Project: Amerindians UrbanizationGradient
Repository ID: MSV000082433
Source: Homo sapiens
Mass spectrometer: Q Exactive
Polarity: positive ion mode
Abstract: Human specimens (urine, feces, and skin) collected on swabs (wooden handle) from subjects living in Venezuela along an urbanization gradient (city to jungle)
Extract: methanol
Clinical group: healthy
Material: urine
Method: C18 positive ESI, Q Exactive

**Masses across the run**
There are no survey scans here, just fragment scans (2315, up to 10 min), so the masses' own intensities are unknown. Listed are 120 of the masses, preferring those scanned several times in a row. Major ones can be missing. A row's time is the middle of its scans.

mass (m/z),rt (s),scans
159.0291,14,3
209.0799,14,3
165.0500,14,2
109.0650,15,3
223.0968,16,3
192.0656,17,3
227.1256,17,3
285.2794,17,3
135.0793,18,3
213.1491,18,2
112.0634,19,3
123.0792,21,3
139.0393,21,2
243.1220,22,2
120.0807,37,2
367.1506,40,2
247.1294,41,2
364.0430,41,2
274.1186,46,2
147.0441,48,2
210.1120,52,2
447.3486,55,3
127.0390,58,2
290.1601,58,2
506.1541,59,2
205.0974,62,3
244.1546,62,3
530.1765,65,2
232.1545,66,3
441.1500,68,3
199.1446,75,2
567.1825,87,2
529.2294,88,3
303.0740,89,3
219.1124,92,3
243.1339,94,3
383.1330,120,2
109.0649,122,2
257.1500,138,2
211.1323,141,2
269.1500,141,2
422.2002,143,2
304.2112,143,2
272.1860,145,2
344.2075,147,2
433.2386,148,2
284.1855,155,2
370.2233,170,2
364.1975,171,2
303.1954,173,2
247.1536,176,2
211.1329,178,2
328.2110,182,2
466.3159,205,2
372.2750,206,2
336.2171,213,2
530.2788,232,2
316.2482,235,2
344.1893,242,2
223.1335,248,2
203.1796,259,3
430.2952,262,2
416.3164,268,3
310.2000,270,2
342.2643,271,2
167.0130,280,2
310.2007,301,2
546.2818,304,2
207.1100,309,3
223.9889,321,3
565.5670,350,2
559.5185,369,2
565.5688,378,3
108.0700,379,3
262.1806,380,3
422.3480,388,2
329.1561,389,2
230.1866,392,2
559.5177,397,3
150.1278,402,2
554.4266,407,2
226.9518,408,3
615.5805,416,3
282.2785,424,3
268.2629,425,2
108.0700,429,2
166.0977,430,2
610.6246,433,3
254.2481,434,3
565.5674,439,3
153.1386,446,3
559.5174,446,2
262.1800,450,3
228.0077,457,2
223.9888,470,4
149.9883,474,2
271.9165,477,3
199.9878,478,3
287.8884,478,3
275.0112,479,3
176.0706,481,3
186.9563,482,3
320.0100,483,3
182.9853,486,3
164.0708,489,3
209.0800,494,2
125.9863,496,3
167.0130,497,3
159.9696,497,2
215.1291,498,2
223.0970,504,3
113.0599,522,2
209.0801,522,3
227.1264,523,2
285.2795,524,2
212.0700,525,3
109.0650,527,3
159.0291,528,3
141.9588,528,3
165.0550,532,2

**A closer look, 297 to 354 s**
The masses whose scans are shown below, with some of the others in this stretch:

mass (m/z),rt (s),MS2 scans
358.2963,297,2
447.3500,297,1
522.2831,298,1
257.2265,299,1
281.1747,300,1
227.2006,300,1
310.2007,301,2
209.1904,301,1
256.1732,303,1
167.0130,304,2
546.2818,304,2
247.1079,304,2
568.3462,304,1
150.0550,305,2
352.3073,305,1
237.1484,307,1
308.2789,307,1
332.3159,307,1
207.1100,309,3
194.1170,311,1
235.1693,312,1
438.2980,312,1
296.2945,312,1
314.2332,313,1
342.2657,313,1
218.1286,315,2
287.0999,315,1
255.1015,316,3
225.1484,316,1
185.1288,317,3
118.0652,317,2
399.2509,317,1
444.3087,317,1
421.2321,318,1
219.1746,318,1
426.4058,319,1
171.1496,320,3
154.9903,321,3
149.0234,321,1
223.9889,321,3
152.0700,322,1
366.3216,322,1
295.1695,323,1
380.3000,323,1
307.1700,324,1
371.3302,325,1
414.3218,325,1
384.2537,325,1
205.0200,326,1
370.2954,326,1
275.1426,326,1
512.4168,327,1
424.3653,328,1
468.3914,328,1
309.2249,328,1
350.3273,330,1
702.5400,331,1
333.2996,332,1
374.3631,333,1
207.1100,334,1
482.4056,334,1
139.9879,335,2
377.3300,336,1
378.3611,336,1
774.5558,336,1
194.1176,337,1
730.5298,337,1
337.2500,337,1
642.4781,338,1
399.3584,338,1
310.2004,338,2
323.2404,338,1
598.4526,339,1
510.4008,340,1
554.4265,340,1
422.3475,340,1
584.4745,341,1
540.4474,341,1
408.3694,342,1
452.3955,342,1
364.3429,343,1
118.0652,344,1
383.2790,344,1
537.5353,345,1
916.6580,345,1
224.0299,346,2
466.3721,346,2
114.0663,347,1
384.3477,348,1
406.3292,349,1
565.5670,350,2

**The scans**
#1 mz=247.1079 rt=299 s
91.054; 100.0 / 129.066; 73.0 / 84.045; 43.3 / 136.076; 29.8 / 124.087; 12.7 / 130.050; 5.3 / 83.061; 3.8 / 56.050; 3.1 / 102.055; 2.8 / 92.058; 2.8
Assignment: [M+H]+ of Antineoplaston A10 (C13H14N2O3); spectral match. O=C1CCC(NC(=O)Cc2ccccc2)C(=O)N1. Compound class: Organic acids and derivatives > Carboxylic acids and derivatives.
Assigned peaks:
  56.050 C3H6N+ (loss of C10H9NO3)
  83.061 C4H7N2+ (loss of C9H8O3)
  84.045 C4H6NO+ (loss of C9H9NO2)
  91.054 C7H7+ benzyl/tropylium
  129.066 C5H9N2O2+ from *NC1CCC(=O)NC1=O
  136.076 C8H10NO+ from *NC(=O)Cc1ccccc1

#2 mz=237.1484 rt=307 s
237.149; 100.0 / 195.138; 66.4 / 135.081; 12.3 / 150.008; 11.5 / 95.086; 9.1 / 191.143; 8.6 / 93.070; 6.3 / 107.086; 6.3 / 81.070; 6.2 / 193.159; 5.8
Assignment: Ion formula C14H21O3+; adduct and structure open. (p = 1.00).
Assigned peaks:
  81.070 C6H9+ (loss of C8H12O3)
  93.070 C7H9+ (loss of C7H12O3)
  95.086 C7H11+ (loss of C7H10O3)
  107.086 C8H11+ (loss of C6H10O3)
  135.081 C9H11O+ (loss of C5H10O2)
  191.143 C13H19O+ (loss of CH2O2)
  193.159 C13H21O+ (loss of CO2)
  195.138 C12H19O2+ (loss of C2H2O)
  237.149 C14H21O3+ (precursor)

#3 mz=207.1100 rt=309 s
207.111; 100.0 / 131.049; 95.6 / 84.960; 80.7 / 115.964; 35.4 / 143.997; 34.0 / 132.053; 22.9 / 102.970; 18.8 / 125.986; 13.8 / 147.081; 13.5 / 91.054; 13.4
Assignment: Ion formula probably C9H16N2NaO2+. This ion alone may not settle the call. Much of the strong signal is not assigned to this ion.

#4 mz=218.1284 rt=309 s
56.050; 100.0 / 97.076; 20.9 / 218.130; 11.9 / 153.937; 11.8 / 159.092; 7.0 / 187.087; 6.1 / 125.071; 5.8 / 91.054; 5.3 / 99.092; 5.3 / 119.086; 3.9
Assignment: Likely Noramidopyrine, CNc1c(C)n(C)n(-c2ccccc2)c1=O (C12H15N3O, [M+H]+). (p = 0.89). Likely class: Azoles.
Assigned peaks:
  56.050 C3H6N+ (loss of C9H10N2O)
  91.054 C7H7+ (loss of C5H9N3O)
  97.076 C5H9N2+ (loss of C7H7NO)
  99.092 C5H11N2+ (loss of C7H5NO)
  125.071 C6H9N2O+ (loss of C6H7N)
  159.092 C10H11N2+ (loss of C2H5NO)
  187.087 C11H11N2O+ (loss of CH5N)
  218.130 C12H16N3O+ (precursor)
Chance of each structure for C12H15N3O [M+H]+:
  Noramidopyrine, CNc1c(C)n(C)n(-c2ccccc2)c1=O: 0.89
  none of these: 0.11

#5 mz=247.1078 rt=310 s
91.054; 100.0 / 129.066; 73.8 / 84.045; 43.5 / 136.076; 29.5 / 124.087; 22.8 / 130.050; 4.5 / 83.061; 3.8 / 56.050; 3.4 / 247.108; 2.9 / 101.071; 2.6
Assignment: [M+H]+, C13H14N2O3, O=C1CCC(NC(=O)Cc2ccccc2)C(=O)N1, Antineoplaston A10 [level 2]. Compound class: Organic acids and derivatives > Carboxylic acids and derivatives.
Assigned peaks:
  56.050 C3H6N+ (loss of C10H9NO3)
  83.061 C4H7N2+ (loss of C9H8O3)
  84.045 C4H6NO+ (loss of C9H9NO2)
  91.054 C7H7+ benzyl/tropylium
  101.071 C4H9N2O+ (loss of C9H6O2)
  129.066 C5H9N2O2+ from *NC1CCC(=O)NC1=O
  136.076 C8H10NO+ from *NC(=O)Cc1ccccc1
  247.108 C13H15N2O3+ (precursor)

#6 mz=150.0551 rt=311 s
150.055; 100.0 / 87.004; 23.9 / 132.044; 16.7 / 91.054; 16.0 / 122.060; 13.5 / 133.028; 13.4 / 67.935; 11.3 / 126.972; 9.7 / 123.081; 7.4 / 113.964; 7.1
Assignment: Ion formula C8H8NO2+; adduct and structure open.

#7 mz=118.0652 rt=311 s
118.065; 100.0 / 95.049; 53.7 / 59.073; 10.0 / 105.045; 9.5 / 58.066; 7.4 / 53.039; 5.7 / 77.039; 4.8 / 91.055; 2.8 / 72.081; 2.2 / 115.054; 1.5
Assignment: Ion formula probably C8H8N+.

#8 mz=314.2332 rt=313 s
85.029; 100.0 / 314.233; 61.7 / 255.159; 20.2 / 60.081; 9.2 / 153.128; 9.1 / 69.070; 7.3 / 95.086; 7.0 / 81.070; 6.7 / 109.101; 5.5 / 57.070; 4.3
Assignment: [M+H]+ of CAR 10:1, C17H31NO4 (rule-based lipid annotation). Double-bond position and branching are not determined.
Assigned peaks:
  57.070 C4H9+
  60.081 C3H10N+
  69.070 C5H9+
  81.070 C6H9+
  85.029 C4H5O2+
  95.086 C7H11+
  109.101 C8H13+
  153.128 C10H17O+ (loss of C7H15NO3)
  255.159 C14H23O4+ (loss of C3H9N)
  314.233 C17H32NO4+ (precursor)

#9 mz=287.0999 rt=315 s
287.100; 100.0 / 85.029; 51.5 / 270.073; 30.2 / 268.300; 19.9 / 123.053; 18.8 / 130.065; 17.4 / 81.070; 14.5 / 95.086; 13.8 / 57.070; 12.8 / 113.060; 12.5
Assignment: Likely Phenylacetylglutamine, NC(=O)CCC(NC(=O)Cc1ccccc1)C(=O)O or a close isomer (C13H16N2O4, [M+Na]+). This scan alone may not settle the call. (p = 0.74).
Assigned peaks:
  57.070 C4H9+
  81.070 C6H9+
  85.029 C4H5O2+
  95.086 C7H11+ (loss of C6H5N2NaO4)
  113.060 C6H9O2+ (loss of C7H7N2NaO2)
  123.053 C4H8N2NaO+ (loss of C9H8O3)
  130.065 C9H8N+ (loss of C4H8NNaO4)
  270.073 C13H13NNaO4+ (loss of NH3)
  287.100 C13H16N2NaO4+ (precursor)
Chance of each structure for C13H16N2O4 [M+Na]+:
  Phenylacetylglutamine, NC(=O)CCC(NC(=O)Cc1ccccc1)C(=O)O: 0.41
  none of these: 0.59

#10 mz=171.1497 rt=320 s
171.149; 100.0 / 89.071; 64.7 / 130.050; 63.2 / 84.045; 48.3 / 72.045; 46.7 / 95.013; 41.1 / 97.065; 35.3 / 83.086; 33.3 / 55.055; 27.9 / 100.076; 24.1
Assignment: Ion C9H19N2O+, likely [M+H]+ of C9H18N2O; structure open. This scan alone may not settle the call. (p = 0.75).
Assigned peaks:
  55.055 C4H7+ (loss of C5H12N2O)
  72.045 C3H6NO+ (loss of C6H13N)
  83.086 C6H11+ (loss of C3H8N2O)
  84.045 C4H6NO+ (loss of C5H13N)
  89.071 C3H9N2O+ (loss of C6H10)
  97.065 C6H9O+ (loss of C3H10N2)
  100.076 C5H10NO+ (loss of C4H9N)
  171.149 C9H19N2O+ (precursor)

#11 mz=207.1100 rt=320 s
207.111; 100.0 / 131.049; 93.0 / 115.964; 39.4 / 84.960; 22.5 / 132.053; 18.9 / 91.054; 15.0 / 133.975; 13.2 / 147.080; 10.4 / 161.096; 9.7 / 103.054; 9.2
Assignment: Formula: undetermined. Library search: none.

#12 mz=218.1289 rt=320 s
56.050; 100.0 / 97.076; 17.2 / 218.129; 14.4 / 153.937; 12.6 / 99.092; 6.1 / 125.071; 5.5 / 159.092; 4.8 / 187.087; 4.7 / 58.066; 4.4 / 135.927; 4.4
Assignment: Likely Noramidopyrine, CNc1c(C)n(C)n(-c2ccccc2)c1=O (C12H15N3O, [M+H]+). (p = 0.89). Likely class: Azoles.
Assigned peaks:
  56.050 C3H6N+ (loss of C9H10N2O)
  58.066 C3H8N+ (loss of C9H8N2O)
  97.076 C5H9N2+ (loss of C7H7NO)
  99.092 C5H11N2+ (loss of C7H5NO)
  125.071 C6H9N2O+ (loss of C6H7N)
  159.092 C10H11N2+ (loss of C2H5NO)
  187.087 C11H11N2O+ (loss of CH5N)
  218.129 C12H16N3O+ (precursor)
Chance of each structure for C12H15N3O [M+H]+:
  Noramidopyrine, CNc1c(C)n(C)n(-c2ccccc2)c1=O: 0.89
  none of these: 0.11

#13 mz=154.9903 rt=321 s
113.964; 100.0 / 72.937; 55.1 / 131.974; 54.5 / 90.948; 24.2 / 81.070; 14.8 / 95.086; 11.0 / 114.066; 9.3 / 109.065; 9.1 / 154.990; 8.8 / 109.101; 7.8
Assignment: Likely inorganic or metal-containing ion. (p = 0.80)

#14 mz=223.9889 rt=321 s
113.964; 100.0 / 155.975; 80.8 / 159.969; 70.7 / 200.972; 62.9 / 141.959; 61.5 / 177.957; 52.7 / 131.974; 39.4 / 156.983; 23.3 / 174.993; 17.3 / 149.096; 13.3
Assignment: Likely inorganic or metal-containing ion. (p = 0.80)

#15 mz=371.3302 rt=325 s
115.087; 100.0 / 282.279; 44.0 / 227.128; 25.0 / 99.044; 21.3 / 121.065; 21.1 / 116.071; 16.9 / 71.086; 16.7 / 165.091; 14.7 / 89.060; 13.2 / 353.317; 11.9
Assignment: Low-mass fragments fit 121.065 C8H9O+, 116.071 C5H10NO2+, 115.087 C5H11N2O+, 99.044 C5H7O2+, 89.060 C4H9O2+, 71.086 C5H11+. Formula: undetermined. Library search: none.

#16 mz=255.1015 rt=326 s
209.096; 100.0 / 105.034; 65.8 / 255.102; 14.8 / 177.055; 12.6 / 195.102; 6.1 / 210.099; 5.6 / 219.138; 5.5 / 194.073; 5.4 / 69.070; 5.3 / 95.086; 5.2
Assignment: Likely Ketoprofen, CC(C(=O)O)c1cccc(C(=O)c2ccccc2)c1 (C16H14O3, [M+H]+). (p = 0.72). Likely class: Benzene and substituted derivatives.
Assigned peaks:
  69.070 C5H9+ (loss of C11H6O3)
  105.034 C7H5O+ benzoyl
  177.055 C10H9O3+ from *C(=O)c1cccc(C(C)C(=O)O)c1
  209.096 C15H13O+ (loss of CH2O2)
  255.102 C16H15O3+ (precursor)
Chance of each structure for C16H14O3 [M+H]+:
  Ketoprofen, CC(C(=O)O)c1cccc(C(=O)c2ccccc2)c1: 0.72
  none of these: 0.28

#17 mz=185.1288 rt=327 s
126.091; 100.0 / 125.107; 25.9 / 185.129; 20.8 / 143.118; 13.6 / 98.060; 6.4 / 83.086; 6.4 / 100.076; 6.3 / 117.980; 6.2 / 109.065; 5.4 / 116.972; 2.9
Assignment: Tentatively N-[3-(2-oxopyrrolidin-1-yl)propyl]acetamide, CC(=O)NCCCN1CCCC1=O (C9H16N2O2, [M+H]+). (p = 0.66).
Assigned peaks:
  83.086 C6H11+ (loss of C3H6N2O2)
  98.060 C5H8NO+ (loss of C4H9NO)
  100.076 C5H10NO+ (loss of C4H7NO)
  109.065 C7H9O+ (loss of C2H8N2O)
  125.107 C7H13N2+ (loss of C2H4O2)
  126.091 C7H12NO+ (loss of C2H5NO)
  143.118 C7H15N2O+ (loss of C2H2O)
  185.129 C9H17N2O2+ (precursor)
Chance of each structure for C9H16N2O2 [M+H]+:
  N-[3-(2-oxopyrrolidin-1-yl)propyl]acetamide, CC(=O)NCCCN1CCCC1=O: 0.66
  none of these: 0.34

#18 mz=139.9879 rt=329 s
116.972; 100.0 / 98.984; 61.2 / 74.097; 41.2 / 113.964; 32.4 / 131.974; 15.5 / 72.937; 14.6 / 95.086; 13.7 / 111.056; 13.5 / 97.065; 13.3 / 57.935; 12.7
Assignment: Likely inorganic or metal-containing ion. This scan alone may not settle the call. (p = 0.78)

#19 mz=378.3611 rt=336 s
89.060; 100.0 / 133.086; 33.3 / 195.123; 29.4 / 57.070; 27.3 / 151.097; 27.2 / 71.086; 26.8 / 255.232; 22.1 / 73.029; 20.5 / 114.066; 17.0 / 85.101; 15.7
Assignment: Low-mass fragments fit 133.086 C6H13O3+, 114.066 C4H8N3O+, 89.060 C4H9O2+, 85.101 C6H13+, 73.029 C3H5O2+, 71.086 C5H11+, 57.070 C4H9+. Formula: undetermined. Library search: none.

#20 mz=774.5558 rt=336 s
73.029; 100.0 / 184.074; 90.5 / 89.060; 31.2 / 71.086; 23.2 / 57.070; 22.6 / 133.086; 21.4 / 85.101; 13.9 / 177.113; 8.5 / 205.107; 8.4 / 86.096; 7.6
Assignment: Low-mass fragments fit 133.086 C6H13O3+, 89.060 C4H9O2+, 86.096 C5H12N+, 85.101 C6H13+, 73.029 C3H5O2+, 71.086 C5H11+, 57.070 C4H9+. Formula: undetermined. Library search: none.

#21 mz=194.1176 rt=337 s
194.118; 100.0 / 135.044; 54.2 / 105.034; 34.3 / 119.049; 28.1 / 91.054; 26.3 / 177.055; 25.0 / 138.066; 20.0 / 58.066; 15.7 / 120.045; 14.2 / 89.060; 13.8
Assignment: Ion formula probably C11H16NO2+. (p = 0.57).
Assigned peaks:
  58.066 C3H8N+ (loss of C8H8O2)
  91.054 C7H7+ (loss of C4H9NO2)
  105.034 C7H5O+ (loss of C4H11NO)
  119.049 C8H7O+ (loss of C3H9NO)
  120.045 C7H6NO+ (loss of C4H10O)
  135.044 C8H7O2+ (loss of C3H9N)
  194.118 C11H16NO2+ (precursor)

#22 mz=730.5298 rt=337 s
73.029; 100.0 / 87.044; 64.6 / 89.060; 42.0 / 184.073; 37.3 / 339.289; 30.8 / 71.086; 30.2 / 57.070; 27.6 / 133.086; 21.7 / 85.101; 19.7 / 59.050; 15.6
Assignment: Formula candidates: C40H76NO8S+, score 0.82. The first would be C40H75NO8S as [M+H]+. If C40H76NO8S+: fragment formulas: 339.289 C21H39O3+, 87.044 C4H7O2+, 85.101 C6H13+, 73.029 C3H5O2+, 71.086 C5H11+, 59.050 C3H7O+, 57.070 C4H9+. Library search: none.

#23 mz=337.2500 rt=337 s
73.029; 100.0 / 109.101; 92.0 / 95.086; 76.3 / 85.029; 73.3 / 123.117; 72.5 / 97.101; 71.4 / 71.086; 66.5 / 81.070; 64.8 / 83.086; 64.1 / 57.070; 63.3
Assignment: Low-mass fragments fit 123.117 C9H15+, 109.101 C8H13+, 97.101 C7H13+, 95.086 C7H11+, 85.029 C4H5O2+, 83.086 C6H11+, 81.070 C6H9+, 73.029 C3H5O2+, 71.086 C5H11+, 57.070 C4H9+. Formula candidates: C19H33N2O3+, score 0.18; C17H38O4P+, score 0.12. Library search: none.

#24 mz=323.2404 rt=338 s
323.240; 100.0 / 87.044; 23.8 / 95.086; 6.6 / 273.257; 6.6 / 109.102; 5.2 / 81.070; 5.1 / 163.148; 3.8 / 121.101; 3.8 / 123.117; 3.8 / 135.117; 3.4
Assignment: Low-mass fragments fit 163.148 C12H19+, 135.117 C10H15+, 123.117 C9H15+, 121.101 C9H13+, 109.102 C8H13+, 95.086 C7H11+, 87.044 C4H7O2+, 81.070 C6H9+. Formula: undetermined. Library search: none.

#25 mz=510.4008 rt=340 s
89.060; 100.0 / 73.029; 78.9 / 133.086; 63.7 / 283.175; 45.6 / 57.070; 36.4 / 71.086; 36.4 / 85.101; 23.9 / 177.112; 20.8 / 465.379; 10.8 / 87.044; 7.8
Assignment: Ion C26H56NO8+, likely [M+NH4]+ of C26H52O8; structure open. (p = 0.89).
Assigned peaks:
  57.070 C4H9+
  71.086 C5H11+
  73.029 C3H5O2+
  85.101 C6H13+
  87.044 C4H7O2+
  89.060 C4H9O2+
  133.086 C6H13O3+
  177.112 C8H17O4+
  283.175 C12H27O7+
  465.379 C25H53O7+ (loss of CH3NO)

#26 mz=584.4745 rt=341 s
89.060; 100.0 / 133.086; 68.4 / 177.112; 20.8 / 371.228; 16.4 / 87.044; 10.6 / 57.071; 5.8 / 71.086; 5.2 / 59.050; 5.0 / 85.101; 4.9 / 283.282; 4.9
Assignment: Tentatively CCCCCCCCCCCCCCOCCOCCOCCOCCOCCOCCOCCOCCO or a related isomer (C30H62O9, [M+NH4]+). (p = 0.59). Likely class: Organooxygen compounds.
Assigned peaks:
  57.071 C4H9+
  59.050 C3H7O+
  71.086 C5H11+
  85.101 C6H13+
  87.044 C4H7O2+
  89.060 C4H9O2+
  133.086 C6H13O3+
  177.112 C8H17O4+
  371.228 C16H35O9+

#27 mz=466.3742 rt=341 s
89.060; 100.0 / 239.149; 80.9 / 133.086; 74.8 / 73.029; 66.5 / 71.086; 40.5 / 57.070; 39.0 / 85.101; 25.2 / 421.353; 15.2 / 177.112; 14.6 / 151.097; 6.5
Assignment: Ion C24H52NO7+, likely [M+NH4]+ of C24H48O7; structure open. (p = 0.90). Likely class: Carboxylic acids and derivatives.
Assigned peaks:
  57.070 C4H9+
  71.086 C5H11+
  73.029 C3H5O2+
  85.101 C6H13+
  151.097 C6H15O4+
  239.149 C10H23O6+
  421.353 C23H49O6+ (loss of CH3NO)
Chance of each structure for C24H48O7 [M+NH4]+:
  CCCCCCCCCCCCCC(=O)OCCOCCOCCOCCOCCO: 0.07
  CCCCCCCCCCCCCOCCOCCOCCOCCOCCOC=O (in silico): 0.07
  CCCCCCCCCCCCOCCOCCOCCOCCOCCOC(C)=O: 0.04
  none of these: 0.82

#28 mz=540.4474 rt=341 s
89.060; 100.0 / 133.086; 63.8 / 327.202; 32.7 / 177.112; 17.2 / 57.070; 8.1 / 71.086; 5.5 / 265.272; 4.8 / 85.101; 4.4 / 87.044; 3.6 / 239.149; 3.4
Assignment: Tentatively CCCCCCCCCCCCCCOCCOCCOCCOCCOCCOCCOCCO or a related isomer (C28H58O8, [M+NH4]+). (p = 0.60). Likely class: Organooxygen compounds.
Assigned peaks:
  57.070 C4H9+
  71.086 C5H11+
  85.101 C6H13+
  327.202 C14H31O8+

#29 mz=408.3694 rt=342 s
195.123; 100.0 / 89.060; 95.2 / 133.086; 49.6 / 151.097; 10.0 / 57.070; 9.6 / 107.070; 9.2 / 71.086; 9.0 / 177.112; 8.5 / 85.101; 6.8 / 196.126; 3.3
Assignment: Tentatively 2-[2-[2-(2-tetradecoxyethoxy)ethoxy]ethoxy]ethanol, CCCCCCCCCCCCCCOCCOCCOCCOCCO or a related isomer (C22H46O5, [M+NH4]+). (p = 0.64). Likely class: Organooxygen compounds.
Assigned peaks:
  57.070 C4H9+
  71.086 C5H11+
  85.101 C6H13+
  107.070 C4H11O3+
  151.097 C6H15O4+
  195.123 C8H19O5+

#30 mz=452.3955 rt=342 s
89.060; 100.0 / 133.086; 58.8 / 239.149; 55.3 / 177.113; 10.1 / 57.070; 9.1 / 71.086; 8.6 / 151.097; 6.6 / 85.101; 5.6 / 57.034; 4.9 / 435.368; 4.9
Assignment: Likely CCCCCCCCCCCCCCOCCOCCOCCOCCOCCO or a close isomer (C24H50O6, [M+NH4]+). (p = 0.75). Likely class: Organooxygen compounds.
Assigned peaks:
  57.034 C3H5O+
  57.070 C4H9+
  71.086 C5H11+
  85.101 C6H13+
  151.097 C6H15O4+
  239.149 C10H23O6+
  435.368 C24H51O6+ (loss of NH3)

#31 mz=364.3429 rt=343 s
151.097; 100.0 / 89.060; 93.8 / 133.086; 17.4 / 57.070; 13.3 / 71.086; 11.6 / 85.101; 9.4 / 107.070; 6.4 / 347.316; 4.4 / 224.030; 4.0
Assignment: Tentatively 2-[2-(2-tetradecoxyethoxy)ethoxy]ethanol, CCCCCCCCCCCCCCOCCOCCOCCO or a related isomer (C20H42O4, [M+NH4]+). (p = 0.60). Likely class: Organooxygen compounds.
Assigned peaks:
  57.070 C4H9+
  71.086 C5H11+
  85.101 C6H13+
  107.070 C4H11O3+
  151.097 C6H15O4+
  347.316 C20H43O4+ (loss of NH3)

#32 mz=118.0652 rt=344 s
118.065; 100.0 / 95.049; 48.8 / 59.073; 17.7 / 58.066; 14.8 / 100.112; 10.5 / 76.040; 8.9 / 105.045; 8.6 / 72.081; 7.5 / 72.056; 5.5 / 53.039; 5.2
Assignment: Ion formula C8H8N+; adduct and structure open.

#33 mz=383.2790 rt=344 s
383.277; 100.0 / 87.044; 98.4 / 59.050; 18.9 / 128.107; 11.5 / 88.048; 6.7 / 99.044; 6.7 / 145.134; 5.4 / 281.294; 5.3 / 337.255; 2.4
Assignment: Low-mass fragments fit 145.134 C7H17N2O+, 99.044 C5H7O2+, 87.044 C4H7O2+, 59.050 C3H7O+. Formula: undetermined. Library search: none.

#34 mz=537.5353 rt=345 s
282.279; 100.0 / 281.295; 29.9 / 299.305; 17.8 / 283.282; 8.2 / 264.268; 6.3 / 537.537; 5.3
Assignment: Tentatively N-[2-(hexadecanoylamino)ethyl]hexadecanamide, CCCCCCCCCCCCCCCC(=O)NCCNC(=O)CCCCCCCCCCCCCCC or a related isomer (C34H68N2O2, [M+H]+). (p = 0.68). Likely class: Fatty Acyls.
Assigned peaks:
  264.268 C18H34N+
  281.295 C18H37N2+
  282.279 C18H36NO+
  299.305 C18H39N2O+
  537.537 C34H69N2O2+ (precursor)

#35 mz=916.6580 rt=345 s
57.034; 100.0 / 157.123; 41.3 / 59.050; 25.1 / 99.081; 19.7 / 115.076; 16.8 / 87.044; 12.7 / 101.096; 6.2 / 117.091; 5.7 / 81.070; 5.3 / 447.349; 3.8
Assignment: Tentatively CCCCCCCCC=CCCCCCCCC(=O)OCCOCCOCCOCCOCCOCCOCCOCCOCCOCCOCCOCCOCCOCCO or a related isomer (C46H90O16, [M+NH4]+). This scan alone may not settle the call. (p = 0.68).
Assigned peaks:
  57.034 C3H5O+
  59.050 C3H7O+
  81.070 C6H9+
  87.044 C4H7O2+
  99.081 C6H11O+
  101.096 C6H13O+
  115.076 C6H11O2+
  117.091 C6H13O2+
  157.123 C9H17O2+

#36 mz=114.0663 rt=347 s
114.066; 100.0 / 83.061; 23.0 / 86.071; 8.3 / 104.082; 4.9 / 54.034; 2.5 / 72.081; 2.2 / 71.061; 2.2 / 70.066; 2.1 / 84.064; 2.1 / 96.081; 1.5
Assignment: Ion C4H8N3O+, likely [M+H]+ of C4H7N3O; structure open.

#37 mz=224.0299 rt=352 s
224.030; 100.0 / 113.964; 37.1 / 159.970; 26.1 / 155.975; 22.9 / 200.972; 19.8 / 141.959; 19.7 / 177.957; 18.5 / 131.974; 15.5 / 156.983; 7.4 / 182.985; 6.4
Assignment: Likely inorganic or metal-containing ion. (p = 0.80)

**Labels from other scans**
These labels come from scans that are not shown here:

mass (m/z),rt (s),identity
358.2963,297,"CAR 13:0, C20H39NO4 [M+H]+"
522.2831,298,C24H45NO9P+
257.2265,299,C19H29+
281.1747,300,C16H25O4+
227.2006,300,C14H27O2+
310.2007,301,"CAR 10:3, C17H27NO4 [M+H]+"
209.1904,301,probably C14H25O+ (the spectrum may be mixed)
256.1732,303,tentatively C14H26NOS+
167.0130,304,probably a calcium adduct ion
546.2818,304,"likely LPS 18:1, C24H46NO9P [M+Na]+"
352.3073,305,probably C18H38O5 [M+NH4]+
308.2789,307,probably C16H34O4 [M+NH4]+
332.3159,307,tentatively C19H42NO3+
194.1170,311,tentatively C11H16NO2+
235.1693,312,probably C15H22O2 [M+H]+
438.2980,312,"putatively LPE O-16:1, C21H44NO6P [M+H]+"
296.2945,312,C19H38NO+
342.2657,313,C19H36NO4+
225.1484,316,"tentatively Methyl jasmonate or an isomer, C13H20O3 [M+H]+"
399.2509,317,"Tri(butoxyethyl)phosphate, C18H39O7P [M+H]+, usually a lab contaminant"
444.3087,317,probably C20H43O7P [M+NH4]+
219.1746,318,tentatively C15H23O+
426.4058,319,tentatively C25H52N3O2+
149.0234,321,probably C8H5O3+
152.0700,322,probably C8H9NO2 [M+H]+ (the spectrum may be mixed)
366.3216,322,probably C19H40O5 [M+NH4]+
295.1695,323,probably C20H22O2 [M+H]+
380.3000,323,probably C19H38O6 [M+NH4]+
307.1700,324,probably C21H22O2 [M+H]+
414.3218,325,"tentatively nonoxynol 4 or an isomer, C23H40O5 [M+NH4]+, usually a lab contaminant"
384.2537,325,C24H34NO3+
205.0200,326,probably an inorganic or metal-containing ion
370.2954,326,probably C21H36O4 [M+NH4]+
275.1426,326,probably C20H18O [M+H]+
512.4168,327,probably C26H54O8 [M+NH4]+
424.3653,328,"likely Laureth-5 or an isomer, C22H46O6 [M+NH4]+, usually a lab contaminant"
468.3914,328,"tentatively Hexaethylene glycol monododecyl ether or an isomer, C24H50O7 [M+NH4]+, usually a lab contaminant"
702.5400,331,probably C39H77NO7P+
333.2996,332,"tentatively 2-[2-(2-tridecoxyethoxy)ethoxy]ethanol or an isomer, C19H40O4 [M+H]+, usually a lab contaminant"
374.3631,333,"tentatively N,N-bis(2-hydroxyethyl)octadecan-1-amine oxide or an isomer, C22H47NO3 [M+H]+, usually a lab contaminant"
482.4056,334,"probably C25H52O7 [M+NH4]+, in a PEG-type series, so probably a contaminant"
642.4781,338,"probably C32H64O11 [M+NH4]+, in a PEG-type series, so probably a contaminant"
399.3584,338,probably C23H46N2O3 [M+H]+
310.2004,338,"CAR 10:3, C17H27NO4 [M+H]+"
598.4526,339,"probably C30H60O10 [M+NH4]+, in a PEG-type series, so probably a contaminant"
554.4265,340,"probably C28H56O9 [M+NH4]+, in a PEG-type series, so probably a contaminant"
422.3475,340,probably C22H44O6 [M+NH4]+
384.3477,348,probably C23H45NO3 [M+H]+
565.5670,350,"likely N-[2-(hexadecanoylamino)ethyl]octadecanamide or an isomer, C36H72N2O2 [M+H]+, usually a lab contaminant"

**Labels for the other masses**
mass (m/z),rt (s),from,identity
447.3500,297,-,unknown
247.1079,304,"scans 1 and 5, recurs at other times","putatively Antineoplaston A10, C13H14N2O3 [M+H]+ (perhaps background, or a peak's tail)"
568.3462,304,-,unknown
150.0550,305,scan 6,probably C8H8NO2+
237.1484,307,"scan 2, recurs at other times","C14H21O3+ (perhaps background, or a peak's tail)"
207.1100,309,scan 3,tentatively C9H16N2NaO2+ (the spectrum may be mixed)
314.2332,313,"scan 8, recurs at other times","CAR 10:1, C17H31NO4 [M+H]+ (perhaps background, or a peak's tail)"
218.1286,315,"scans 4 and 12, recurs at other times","likely Noramidopyrine, C12H15N3O [M+H]+ (perhaps background, or a peak's tail)"
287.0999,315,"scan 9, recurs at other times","likely Phenylacetylglutamine or an isomer, C13H16N2O4 [M+Na]+ (perhaps background, or a peak's tail)"
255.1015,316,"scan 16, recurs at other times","likely Ketoprofen, C16H14O3 [M+H]+ (perhaps background, or a peak's tail)"
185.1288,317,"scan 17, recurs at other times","tentatively N-[3-(2-oxopyrrolidin-1-yl)propyl]acetamide, C9H16N2O2 [M+H]+ (perhaps background, or a peak's tail)"
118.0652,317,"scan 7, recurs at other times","tentatively C8H8N+ (perhaps background, or a peak's tail)"
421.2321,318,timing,"probably [M+Na]+ of the molecule that gives 399.2509 (Tri(butoxyethyl)phosphate), usually a lab contaminant"
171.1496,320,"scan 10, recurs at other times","probably C9H18N2O [M+H]+ (perhaps background, or a peak's tail)"
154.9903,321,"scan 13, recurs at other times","probably an inorganic or metal-containing ion (perhaps background, or a peak's tail)"
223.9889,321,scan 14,probably an inorganic or metal-containing ion
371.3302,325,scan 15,unknown
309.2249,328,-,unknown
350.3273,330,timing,"probably [M+NH4]+ of the molecule that gives 333.2996 (tentatively 2-[2-(2-tridecoxyethoxy)ethoxy]ethanol or an isomer), usually a lab contaminant"
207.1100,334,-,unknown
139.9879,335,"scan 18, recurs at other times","probably an inorganic or metal-containing ion (perhaps background, or a peak's tail)"
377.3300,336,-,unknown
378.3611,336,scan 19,unknown
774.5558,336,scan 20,unknown
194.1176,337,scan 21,tentatively C11H16NO2+
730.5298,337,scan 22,unknown
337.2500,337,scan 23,unknown
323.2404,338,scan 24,unknown
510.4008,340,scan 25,"probably C26H52O8 [M+NH4]+, in a PEG-type series, so probably a contaminant"
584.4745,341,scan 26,"tentatively CCCCCCCCCCCCCCOCCOCCOCCOCCOCCOCCOCCOCCO or an isomer, C30H62O9 [M+NH4]+, usually a lab contaminant"
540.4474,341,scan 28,"tentatively CCCCCCCCCCCCCCOCCOCCOCCOCCOCCOCCOCCO or an isomer, C28H58O8 [M+NH4]+, usually a lab contaminant"
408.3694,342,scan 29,"tentatively 2-[2-[2-(2-tetradecoxyethoxy)ethoxy]ethoxy]ethanol or an isomer, C22H46O5 [M+NH4]+, usually a lab contaminant"
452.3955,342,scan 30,"likely CCCCCCCCCCCCCCOCCOCCOCCOCCOCCO or an isomer, C24H50O6 [M+NH4]+, usually a lab contaminant"
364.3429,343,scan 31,"tentatively 2-[2-(2-tetradecoxyethoxy)ethoxy]ethanol or an isomer, C20H42O4 [M+NH4]+, usually a lab contaminant"
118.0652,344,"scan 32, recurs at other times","probably C8H8N+ (perhaps background, or a peak's tail)"
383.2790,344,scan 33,unknown
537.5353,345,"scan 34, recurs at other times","tentatively N-[2-(hexadecanoylamino)ethyl]hexadecanamide or an isomer, C34H68N2O2 [M+H]+, usually a lab contaminant (perhaps background, or a peak's tail)"
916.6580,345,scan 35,"tentatively CCCCCCCCC=CCCCCCCCC(=O)OCCOCCOCCOCCOCCOCCOCCOCCOCCOCCOCCOCCOCCOCCO or an isomer, C46H90O16 [M+NH4]+, usually a lab contaminant"
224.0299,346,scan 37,probably an inorganic or metal-containing ion
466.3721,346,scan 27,probably C24H48O7 [M+NH4]+
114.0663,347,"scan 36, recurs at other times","probably C4H7N3O [M+H]+ (perhaps background, or a peak's tail)"
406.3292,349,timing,probably [M+Na]+ of the molecule that gives 384.3477 (C23H45NO3)

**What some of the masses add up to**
- At 317 s, 2 masses probably come from one molecule, Tri(butoxyethyl)phosphate (C18H39O7P), usually a lab contaminant: 399.2509 [M+H]+ and 421.2321 [M+Na]+.
- At 332 s, 2 masses probably come from one molecule, tentatively 2-[2-(2-tridecoxyethoxy)ethoxy]ethanol or an isomer (C19H40O4), usually a lab contaminant: 333.2996 [M+H]+ and 350.3273 [M+NH4]+.
- At 348 s, 2 masses probably come from one molecule, C23H45NO3: 384.3477 [M+H]+ and 406.3292 [M+Na]+.